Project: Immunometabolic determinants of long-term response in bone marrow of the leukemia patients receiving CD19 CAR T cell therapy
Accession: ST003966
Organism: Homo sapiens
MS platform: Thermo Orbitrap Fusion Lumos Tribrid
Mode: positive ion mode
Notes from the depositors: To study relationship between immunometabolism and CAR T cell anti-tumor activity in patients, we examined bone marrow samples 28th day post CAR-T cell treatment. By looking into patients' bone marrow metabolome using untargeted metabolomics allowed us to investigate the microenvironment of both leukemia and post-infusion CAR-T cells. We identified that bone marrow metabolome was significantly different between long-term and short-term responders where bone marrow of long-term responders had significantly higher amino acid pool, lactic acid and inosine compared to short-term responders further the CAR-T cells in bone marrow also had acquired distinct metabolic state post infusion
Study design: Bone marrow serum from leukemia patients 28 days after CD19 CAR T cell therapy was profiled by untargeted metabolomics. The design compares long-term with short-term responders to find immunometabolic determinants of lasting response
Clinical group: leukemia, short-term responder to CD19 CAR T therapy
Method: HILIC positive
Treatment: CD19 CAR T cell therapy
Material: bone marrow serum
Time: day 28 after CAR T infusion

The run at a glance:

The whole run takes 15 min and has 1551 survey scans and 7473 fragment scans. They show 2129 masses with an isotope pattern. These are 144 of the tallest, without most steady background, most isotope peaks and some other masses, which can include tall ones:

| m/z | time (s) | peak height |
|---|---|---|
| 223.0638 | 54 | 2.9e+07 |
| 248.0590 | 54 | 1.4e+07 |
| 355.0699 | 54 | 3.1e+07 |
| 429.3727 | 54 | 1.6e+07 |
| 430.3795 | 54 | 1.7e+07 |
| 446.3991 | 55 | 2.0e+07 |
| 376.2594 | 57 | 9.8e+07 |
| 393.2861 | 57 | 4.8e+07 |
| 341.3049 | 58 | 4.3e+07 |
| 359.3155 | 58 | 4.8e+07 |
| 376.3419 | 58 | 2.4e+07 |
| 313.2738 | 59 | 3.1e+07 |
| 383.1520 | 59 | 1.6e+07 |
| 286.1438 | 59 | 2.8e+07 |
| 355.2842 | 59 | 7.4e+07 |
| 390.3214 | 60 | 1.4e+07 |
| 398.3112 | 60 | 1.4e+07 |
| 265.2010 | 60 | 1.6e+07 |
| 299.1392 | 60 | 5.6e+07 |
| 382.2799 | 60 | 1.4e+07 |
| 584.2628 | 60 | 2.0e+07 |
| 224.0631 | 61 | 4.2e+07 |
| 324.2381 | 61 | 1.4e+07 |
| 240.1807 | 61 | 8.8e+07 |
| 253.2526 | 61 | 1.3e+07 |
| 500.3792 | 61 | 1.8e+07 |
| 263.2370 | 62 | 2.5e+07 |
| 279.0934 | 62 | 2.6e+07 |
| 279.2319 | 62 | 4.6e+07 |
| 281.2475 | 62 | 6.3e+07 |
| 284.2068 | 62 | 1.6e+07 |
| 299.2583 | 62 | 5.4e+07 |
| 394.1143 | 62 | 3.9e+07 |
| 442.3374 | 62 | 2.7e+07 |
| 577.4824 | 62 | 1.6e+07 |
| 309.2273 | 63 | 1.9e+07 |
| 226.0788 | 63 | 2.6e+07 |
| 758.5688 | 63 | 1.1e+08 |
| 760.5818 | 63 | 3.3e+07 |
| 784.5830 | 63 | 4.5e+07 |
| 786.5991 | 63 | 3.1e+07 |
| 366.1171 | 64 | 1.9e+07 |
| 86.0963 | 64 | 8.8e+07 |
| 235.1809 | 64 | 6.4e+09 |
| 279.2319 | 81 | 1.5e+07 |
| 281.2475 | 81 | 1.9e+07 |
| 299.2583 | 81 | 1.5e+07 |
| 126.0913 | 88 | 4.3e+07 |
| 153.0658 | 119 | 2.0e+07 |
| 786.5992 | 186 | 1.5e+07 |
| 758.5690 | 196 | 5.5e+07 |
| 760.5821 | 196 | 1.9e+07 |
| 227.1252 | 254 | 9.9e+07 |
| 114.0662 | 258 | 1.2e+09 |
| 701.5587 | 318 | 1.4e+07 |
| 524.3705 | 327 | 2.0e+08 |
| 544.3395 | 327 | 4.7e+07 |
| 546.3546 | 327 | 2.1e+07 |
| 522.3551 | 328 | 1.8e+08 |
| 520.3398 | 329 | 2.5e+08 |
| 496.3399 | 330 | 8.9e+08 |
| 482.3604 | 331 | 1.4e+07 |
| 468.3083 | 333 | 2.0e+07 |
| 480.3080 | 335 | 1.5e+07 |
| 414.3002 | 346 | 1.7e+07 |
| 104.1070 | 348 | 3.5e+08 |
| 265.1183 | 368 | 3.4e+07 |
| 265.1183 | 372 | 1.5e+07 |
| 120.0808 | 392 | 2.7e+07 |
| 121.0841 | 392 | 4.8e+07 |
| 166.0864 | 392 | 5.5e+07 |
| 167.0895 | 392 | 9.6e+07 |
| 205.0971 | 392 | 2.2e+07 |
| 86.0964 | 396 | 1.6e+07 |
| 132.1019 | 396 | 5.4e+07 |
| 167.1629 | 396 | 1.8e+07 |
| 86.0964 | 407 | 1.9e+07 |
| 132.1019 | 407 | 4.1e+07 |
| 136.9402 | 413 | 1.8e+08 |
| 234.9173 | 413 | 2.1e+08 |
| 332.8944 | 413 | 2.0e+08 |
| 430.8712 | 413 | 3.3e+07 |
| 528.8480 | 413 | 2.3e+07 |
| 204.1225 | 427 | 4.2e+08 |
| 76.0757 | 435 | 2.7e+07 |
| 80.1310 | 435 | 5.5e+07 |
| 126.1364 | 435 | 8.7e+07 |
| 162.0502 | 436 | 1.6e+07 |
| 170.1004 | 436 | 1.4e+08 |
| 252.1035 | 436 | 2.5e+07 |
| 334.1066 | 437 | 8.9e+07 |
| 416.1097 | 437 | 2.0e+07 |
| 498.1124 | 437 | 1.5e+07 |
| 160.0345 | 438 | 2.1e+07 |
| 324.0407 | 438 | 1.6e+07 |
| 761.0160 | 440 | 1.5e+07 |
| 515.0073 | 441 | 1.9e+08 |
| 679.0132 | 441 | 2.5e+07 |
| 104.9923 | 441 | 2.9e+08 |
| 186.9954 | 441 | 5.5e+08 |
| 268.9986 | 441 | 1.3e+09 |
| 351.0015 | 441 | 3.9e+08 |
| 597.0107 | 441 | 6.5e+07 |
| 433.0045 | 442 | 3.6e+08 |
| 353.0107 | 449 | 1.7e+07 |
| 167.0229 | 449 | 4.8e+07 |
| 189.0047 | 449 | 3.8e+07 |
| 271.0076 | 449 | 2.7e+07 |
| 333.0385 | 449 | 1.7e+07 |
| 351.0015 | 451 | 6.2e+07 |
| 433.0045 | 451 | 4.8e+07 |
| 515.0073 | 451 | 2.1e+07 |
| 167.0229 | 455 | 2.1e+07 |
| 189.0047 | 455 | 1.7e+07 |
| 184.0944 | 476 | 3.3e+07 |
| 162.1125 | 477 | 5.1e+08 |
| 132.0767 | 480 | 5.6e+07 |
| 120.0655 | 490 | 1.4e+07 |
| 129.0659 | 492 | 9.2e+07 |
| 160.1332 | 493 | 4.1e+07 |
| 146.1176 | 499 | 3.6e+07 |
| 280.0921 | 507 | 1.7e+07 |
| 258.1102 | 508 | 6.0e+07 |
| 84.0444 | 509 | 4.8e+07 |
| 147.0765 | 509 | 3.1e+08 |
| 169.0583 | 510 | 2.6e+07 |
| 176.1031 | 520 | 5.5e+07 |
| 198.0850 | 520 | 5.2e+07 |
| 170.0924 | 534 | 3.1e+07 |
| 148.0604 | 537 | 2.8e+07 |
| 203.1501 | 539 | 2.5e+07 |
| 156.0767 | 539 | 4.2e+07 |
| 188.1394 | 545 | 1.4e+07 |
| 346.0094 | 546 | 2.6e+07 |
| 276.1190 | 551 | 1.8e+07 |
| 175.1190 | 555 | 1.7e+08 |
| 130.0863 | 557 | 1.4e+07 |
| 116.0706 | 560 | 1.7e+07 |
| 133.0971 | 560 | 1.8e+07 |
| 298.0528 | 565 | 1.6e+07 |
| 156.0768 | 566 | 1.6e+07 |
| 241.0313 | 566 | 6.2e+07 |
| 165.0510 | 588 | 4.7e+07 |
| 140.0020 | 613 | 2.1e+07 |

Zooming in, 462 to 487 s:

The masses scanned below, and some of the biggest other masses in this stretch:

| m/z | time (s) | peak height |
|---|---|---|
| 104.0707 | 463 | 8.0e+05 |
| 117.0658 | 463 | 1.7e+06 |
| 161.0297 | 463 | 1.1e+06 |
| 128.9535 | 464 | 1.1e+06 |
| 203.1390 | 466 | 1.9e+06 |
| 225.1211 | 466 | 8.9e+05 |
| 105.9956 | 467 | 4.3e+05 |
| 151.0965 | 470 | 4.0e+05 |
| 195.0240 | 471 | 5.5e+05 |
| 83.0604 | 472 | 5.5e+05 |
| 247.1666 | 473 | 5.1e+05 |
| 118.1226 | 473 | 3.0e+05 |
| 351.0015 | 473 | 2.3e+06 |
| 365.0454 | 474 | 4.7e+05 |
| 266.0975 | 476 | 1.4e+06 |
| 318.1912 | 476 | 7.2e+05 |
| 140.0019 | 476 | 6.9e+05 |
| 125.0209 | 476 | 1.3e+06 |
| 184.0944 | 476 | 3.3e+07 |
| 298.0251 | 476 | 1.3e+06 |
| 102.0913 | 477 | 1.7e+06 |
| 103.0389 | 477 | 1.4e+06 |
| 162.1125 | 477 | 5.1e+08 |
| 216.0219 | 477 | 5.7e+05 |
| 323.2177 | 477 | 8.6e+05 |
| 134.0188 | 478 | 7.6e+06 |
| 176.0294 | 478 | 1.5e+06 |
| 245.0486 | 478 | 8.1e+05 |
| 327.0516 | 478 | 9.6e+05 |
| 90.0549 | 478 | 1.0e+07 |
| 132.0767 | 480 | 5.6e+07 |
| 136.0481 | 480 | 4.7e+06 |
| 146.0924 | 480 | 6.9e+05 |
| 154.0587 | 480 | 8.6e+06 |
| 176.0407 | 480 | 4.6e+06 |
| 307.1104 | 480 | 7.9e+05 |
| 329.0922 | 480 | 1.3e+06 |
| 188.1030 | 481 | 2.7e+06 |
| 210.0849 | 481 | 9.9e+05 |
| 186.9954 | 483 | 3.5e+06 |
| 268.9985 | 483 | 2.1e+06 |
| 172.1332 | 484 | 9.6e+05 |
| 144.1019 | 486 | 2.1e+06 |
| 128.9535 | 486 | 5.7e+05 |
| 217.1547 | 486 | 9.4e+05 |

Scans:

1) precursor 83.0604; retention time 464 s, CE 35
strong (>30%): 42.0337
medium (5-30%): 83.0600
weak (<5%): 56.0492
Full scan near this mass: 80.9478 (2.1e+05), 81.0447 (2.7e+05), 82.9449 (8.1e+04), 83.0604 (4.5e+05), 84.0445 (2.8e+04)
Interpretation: The ion is C4H7N2+.
Peaks: 83.0600 C4H7N2+ precursor | 42.0337 C2H4N+ loss of C2H3N

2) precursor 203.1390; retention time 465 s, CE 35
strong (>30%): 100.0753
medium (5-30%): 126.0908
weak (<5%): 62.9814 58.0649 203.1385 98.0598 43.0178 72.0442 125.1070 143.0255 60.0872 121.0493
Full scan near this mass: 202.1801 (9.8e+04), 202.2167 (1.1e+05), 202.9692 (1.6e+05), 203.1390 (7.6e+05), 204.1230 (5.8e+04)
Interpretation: Likely formula C9H18N2O3 ([M+H]+, ion C9H19N2O3+). Class: Carboxylic acids and derivatives.
Peaks: 203.1385 C9H19N2O3+ precursor | 126.0908 C7H12NO+ loss of C2H7NO2 | 100.0753 C5H10NO+ | 58.0649 C3H8N+
Structure candidates for C9H18N2O3 [M+H]+, most likely first: 55% N-Acetylisoputreanine, CC(=O)NCCCNCCCC(=O)O | 45% not listed

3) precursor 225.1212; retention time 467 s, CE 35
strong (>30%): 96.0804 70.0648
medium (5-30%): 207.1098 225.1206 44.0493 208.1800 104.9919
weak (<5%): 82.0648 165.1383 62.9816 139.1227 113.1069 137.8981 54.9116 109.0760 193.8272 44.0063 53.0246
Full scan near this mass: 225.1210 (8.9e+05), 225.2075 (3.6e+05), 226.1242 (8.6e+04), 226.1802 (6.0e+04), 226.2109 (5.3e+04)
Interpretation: Elutes with scan 2, and together they fit one molecule, C9H18N2O3, as [M+H]+ there and [M+Na]+ here. Tentatively N-Acetylisoputreanine, CC(=O)NCCCNCCCC(=O)O (C9H18N2O3, [M+Na]+). Class: Carboxylic acids and derivatives. Another ion of the same compound would help confirm this.
Peaks: 225.1206 C9H18N2NaO3+ precursor | 207.1098 C9H16N2NaO2+ loss of H2O | 139.1227 C8H15N2+ loss of CH3NaO3 | 96.0804 C6H10N+ | 82.0648 C5H8N+ | 70.0648 C4H8N+ | 44.0493 C2H6N+

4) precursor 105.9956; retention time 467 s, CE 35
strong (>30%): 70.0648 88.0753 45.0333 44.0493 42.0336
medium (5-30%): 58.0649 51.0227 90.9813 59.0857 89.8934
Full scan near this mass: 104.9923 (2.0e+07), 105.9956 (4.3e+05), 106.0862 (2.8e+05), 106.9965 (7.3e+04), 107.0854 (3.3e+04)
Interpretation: By mass alone: 42.0336 C2H4N+.

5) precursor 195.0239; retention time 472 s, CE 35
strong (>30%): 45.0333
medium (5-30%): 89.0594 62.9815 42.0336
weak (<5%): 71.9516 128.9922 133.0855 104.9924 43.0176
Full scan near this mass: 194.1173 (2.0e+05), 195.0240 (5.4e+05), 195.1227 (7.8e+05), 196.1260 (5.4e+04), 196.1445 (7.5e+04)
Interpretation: Ranked ion formulas (unconfirmed): C6H12O3PS+, score 0.37. By mass alone: 42.0336 C2H4N+. The spectrum may be mixed.

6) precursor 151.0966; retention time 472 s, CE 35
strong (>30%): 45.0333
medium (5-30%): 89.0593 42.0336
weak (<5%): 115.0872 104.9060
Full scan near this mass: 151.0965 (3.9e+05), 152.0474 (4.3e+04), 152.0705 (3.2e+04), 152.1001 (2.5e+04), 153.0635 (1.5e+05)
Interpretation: Likely Triethylene glycol, OCCOCCOCCO (C6H14O4, [M+H]+). Class: Organooxygen compounds.
Peaks: 89.0593 C4H9O2+ from *CCOCCO | 45.0333 C2H5O+
Structure candidates for C6H14O4 [M+H]+, most likely first: 77% Triethylene glycol, OCCOCCOCCO | 23% not listed

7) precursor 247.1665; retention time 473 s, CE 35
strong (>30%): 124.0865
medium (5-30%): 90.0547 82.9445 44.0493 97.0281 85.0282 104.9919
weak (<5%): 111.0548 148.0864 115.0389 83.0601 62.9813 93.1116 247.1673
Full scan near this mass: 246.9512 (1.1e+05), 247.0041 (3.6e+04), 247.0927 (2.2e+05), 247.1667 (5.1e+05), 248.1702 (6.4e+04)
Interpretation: The ion is C12H19N6+.
Peaks: 247.1673 C12H19N6+ precursor | 124.0865 C6H10N3+ | 44.0493 C2H6N+

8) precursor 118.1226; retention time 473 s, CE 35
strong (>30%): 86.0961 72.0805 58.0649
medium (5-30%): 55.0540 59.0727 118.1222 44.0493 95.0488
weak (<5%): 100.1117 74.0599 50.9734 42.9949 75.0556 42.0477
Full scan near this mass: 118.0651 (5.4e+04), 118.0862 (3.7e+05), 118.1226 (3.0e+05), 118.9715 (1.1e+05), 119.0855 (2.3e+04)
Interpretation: The ion is C6H16NO+.
Peaks: 118.1222 C6H16NO+ precursor | 100.1117 C6H14N+ loss of H2O | 86.0961 C5H12N+ loss of CH4O | 72.0805 C4H10N+ loss of C2H6O | 58.0649 C3H8N+ loss of C3H8O | 55.0540 C4H7+ | 44.0493 C2H6N+ loss of C4H10O
Structure candidates for C6H15NO [M+H]+, most likely first: 10% N,N-diethylethanamine oxide, CC[N+]([O-])(CC)CC | 90% not listed

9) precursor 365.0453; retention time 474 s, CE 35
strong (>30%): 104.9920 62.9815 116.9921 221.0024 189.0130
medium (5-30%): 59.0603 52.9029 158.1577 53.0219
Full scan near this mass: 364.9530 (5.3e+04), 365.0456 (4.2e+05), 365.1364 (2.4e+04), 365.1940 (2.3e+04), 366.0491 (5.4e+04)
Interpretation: Neutral losses: C6H8O6 to 189.0130. By mass alone: 59.0603 C2H7N2+.

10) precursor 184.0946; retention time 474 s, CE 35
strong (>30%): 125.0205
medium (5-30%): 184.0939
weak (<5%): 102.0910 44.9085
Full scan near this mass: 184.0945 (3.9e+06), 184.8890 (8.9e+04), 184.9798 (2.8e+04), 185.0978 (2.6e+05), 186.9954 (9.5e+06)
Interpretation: Best ion formula, uncertain: C7H15NNaO3+.
Peaks: 184.0939 C7H15NNaO3+ precursor | 125.0205 C4H6NaO3+ loss of C3H9N | 102.0910 C5H12NO+ loss of C2H3NaO2

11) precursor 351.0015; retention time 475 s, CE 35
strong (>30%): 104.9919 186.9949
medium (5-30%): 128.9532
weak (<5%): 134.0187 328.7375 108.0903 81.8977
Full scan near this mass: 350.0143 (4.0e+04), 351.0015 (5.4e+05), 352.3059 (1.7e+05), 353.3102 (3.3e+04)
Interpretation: Probably not a sample metabolite as such: salt cluster ion, C8H12O8Na5+.

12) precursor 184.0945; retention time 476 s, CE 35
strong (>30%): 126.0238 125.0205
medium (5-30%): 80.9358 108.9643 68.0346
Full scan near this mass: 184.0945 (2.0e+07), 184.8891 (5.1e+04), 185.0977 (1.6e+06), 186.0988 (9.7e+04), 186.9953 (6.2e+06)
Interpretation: The ion is C7H15NNaO3+. Another ion of the same compound would help confirm this. Much of the strong signal is not assigned to this ion.

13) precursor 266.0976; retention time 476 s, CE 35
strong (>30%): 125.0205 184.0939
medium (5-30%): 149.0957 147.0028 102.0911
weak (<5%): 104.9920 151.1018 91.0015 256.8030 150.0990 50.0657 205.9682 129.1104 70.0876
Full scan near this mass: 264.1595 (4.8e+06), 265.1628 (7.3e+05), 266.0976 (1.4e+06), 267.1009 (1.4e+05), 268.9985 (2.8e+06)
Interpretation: Unassigned.

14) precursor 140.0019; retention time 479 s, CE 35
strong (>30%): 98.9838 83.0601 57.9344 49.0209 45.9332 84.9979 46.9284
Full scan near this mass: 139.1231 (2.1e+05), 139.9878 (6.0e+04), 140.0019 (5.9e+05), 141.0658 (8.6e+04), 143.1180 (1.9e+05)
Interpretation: Reads as inorganic or metal-containing ion.

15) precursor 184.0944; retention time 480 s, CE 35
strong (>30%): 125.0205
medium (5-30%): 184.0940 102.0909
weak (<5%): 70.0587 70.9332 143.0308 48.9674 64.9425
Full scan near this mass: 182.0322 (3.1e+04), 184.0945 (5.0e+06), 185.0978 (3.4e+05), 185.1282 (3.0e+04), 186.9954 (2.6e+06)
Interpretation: [M+Na]+ of C7H15NO3; a weak lead is Carnitine, C[N+](C)(C)CC(O)CC(=O)O or something close to it.
Peaks: 184.0940 C7H15NNaO3+ precursor | 125.0205 C4H6NaO3+ loss of C3H9N | 102.0909 C5H12NO+ loss of C2H3NaO2
Structure candidates for C7H16NO3 [M+Na]+, most likely first: 29% Carnitine, C[N+](C)(C)CC(O)CC(=O)O | 71% not listed

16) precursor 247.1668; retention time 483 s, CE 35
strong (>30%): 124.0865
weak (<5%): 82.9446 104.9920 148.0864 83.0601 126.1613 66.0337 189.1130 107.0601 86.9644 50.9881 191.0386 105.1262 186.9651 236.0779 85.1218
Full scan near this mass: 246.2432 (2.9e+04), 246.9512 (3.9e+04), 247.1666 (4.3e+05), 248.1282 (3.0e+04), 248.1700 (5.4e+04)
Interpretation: Best ion formula, uncertain: C12H19N6+.
Peaks: 124.0865 C6H10N3+

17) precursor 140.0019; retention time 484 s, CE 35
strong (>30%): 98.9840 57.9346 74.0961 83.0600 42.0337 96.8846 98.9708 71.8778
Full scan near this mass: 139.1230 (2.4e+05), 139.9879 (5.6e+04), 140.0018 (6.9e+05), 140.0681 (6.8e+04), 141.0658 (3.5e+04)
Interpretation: Reads as inorganic or metal-containing ion.

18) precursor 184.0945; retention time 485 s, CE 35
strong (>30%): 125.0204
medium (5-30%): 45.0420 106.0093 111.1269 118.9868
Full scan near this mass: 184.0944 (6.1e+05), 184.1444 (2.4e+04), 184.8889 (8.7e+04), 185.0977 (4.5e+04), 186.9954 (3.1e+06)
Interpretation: The ion is C7H15NNaO3+. A better scan would help confirm this.
Peaks: 125.0204 C4H6NaO3+ loss of C3H9N
Structure candidates for C7H16NO3 [M+Na]+, most likely first: 24% Carnitine, C[N+](C)(C)CC(O)CC(=O)O | 76% not listed

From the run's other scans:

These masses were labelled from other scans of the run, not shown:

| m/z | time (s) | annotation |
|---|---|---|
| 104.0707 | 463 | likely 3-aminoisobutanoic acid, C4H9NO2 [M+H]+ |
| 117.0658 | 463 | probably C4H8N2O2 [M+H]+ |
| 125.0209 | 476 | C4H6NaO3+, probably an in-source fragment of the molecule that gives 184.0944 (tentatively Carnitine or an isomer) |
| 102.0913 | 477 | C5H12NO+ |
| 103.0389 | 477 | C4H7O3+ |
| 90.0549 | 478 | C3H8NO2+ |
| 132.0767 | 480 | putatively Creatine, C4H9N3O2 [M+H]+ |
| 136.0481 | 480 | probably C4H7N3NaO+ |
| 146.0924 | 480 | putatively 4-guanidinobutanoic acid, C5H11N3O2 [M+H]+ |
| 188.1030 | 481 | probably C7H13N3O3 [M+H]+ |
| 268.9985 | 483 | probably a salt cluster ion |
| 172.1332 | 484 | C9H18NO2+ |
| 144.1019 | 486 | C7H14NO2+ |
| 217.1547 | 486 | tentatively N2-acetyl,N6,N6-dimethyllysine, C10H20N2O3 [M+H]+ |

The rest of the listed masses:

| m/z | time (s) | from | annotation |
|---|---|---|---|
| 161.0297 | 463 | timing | probably [M+2Na-H]+ of the molecule that gives 117.0658 (C4H8N2O2) |
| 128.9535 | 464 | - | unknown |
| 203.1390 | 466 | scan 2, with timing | probably [M+H]+ of the molecule that gives 225.1211 (tentatively N-Acetylisoputreanine) |
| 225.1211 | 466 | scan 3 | tentatively N-Acetylisoputreanine, C9H18N2O3 [M+Na]+ |
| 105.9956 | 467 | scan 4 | unknown |
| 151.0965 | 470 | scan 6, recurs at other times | likely Triethylene glycol, C6H14O4 [M+H]+, usually a lab contaminant (perhaps background, or a peak's tail) |
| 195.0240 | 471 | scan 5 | unknown |
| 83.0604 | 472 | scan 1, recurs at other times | C4H7N2+ (perhaps background, or a peak's tail) |
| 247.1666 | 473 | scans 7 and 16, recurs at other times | C12H19N6+ (perhaps background, or a peak's tail) |
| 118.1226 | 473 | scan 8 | C6H16NO+ |
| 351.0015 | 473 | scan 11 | probably a salt cluster ion |
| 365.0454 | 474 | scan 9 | unknown |
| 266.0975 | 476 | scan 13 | unknown |
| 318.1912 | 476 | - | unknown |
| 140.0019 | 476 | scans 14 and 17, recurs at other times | probably an inorganic or metal-containing ion (perhaps background, or a peak's tail) |
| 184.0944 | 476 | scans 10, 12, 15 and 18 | tentatively Carnitine or an isomer, C7H15NO3 [M+Na]+ |
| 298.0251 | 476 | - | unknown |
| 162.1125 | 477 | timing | probably [M+H]+ of the molecule that gives 184.0944 (tentatively Carnitine or an isomer) |
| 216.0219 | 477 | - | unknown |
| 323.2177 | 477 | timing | probably [2M+H]+ of the molecule that gives 184.0944 (tentatively Carnitine or an isomer) |
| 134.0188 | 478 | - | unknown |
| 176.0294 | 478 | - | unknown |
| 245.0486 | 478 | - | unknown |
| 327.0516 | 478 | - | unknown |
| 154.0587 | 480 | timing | probably [M+Na]+ of the molecule that gives 132.0767 (putatively Creatine) |
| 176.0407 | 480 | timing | probably [M+2Na-H]+ of the molecule that gives 132.0767 (putatively Creatine) |
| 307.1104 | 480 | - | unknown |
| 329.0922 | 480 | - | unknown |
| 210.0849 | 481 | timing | probably [M+Na]+ of the molecule that gives 188.1030 (C7H13N3O3) |
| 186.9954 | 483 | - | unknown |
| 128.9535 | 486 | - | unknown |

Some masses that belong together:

- At 463 s, 2 masses probably come from one molecule, C4H8N2O2: 117.0658 [M+H]+ and 161.0297 [M+2Na-H]+.
- At 466 s, 2 masses probably come from one molecule, tentatively N-Acetylisoputreanine (C9H18N2O3): 225.1211 [M+Na]+ and 203.1390 [M+H]+.
- At 476 s, 4 masses probably come from one molecule, tentatively Carnitine or an isomer (C7H15NO3): 184.0944 [M+Na]+, 162.1125 [M+H]+, 323.2177 [2M+H]+ and 125.0209 fragment.
- At 480 s, 3 masses probably come from one molecule, putatively Creatine (C4H9N3O2): 132.0767 [M+H]+, 154.0587 [M+Na]+ and 176.0407 [M+2Na-H]+.
- At 481 s, 2 masses probably come from one molecule, C7H13N3O3: 188.1030 [M+H]+ and 210.0849 [M+Na]+.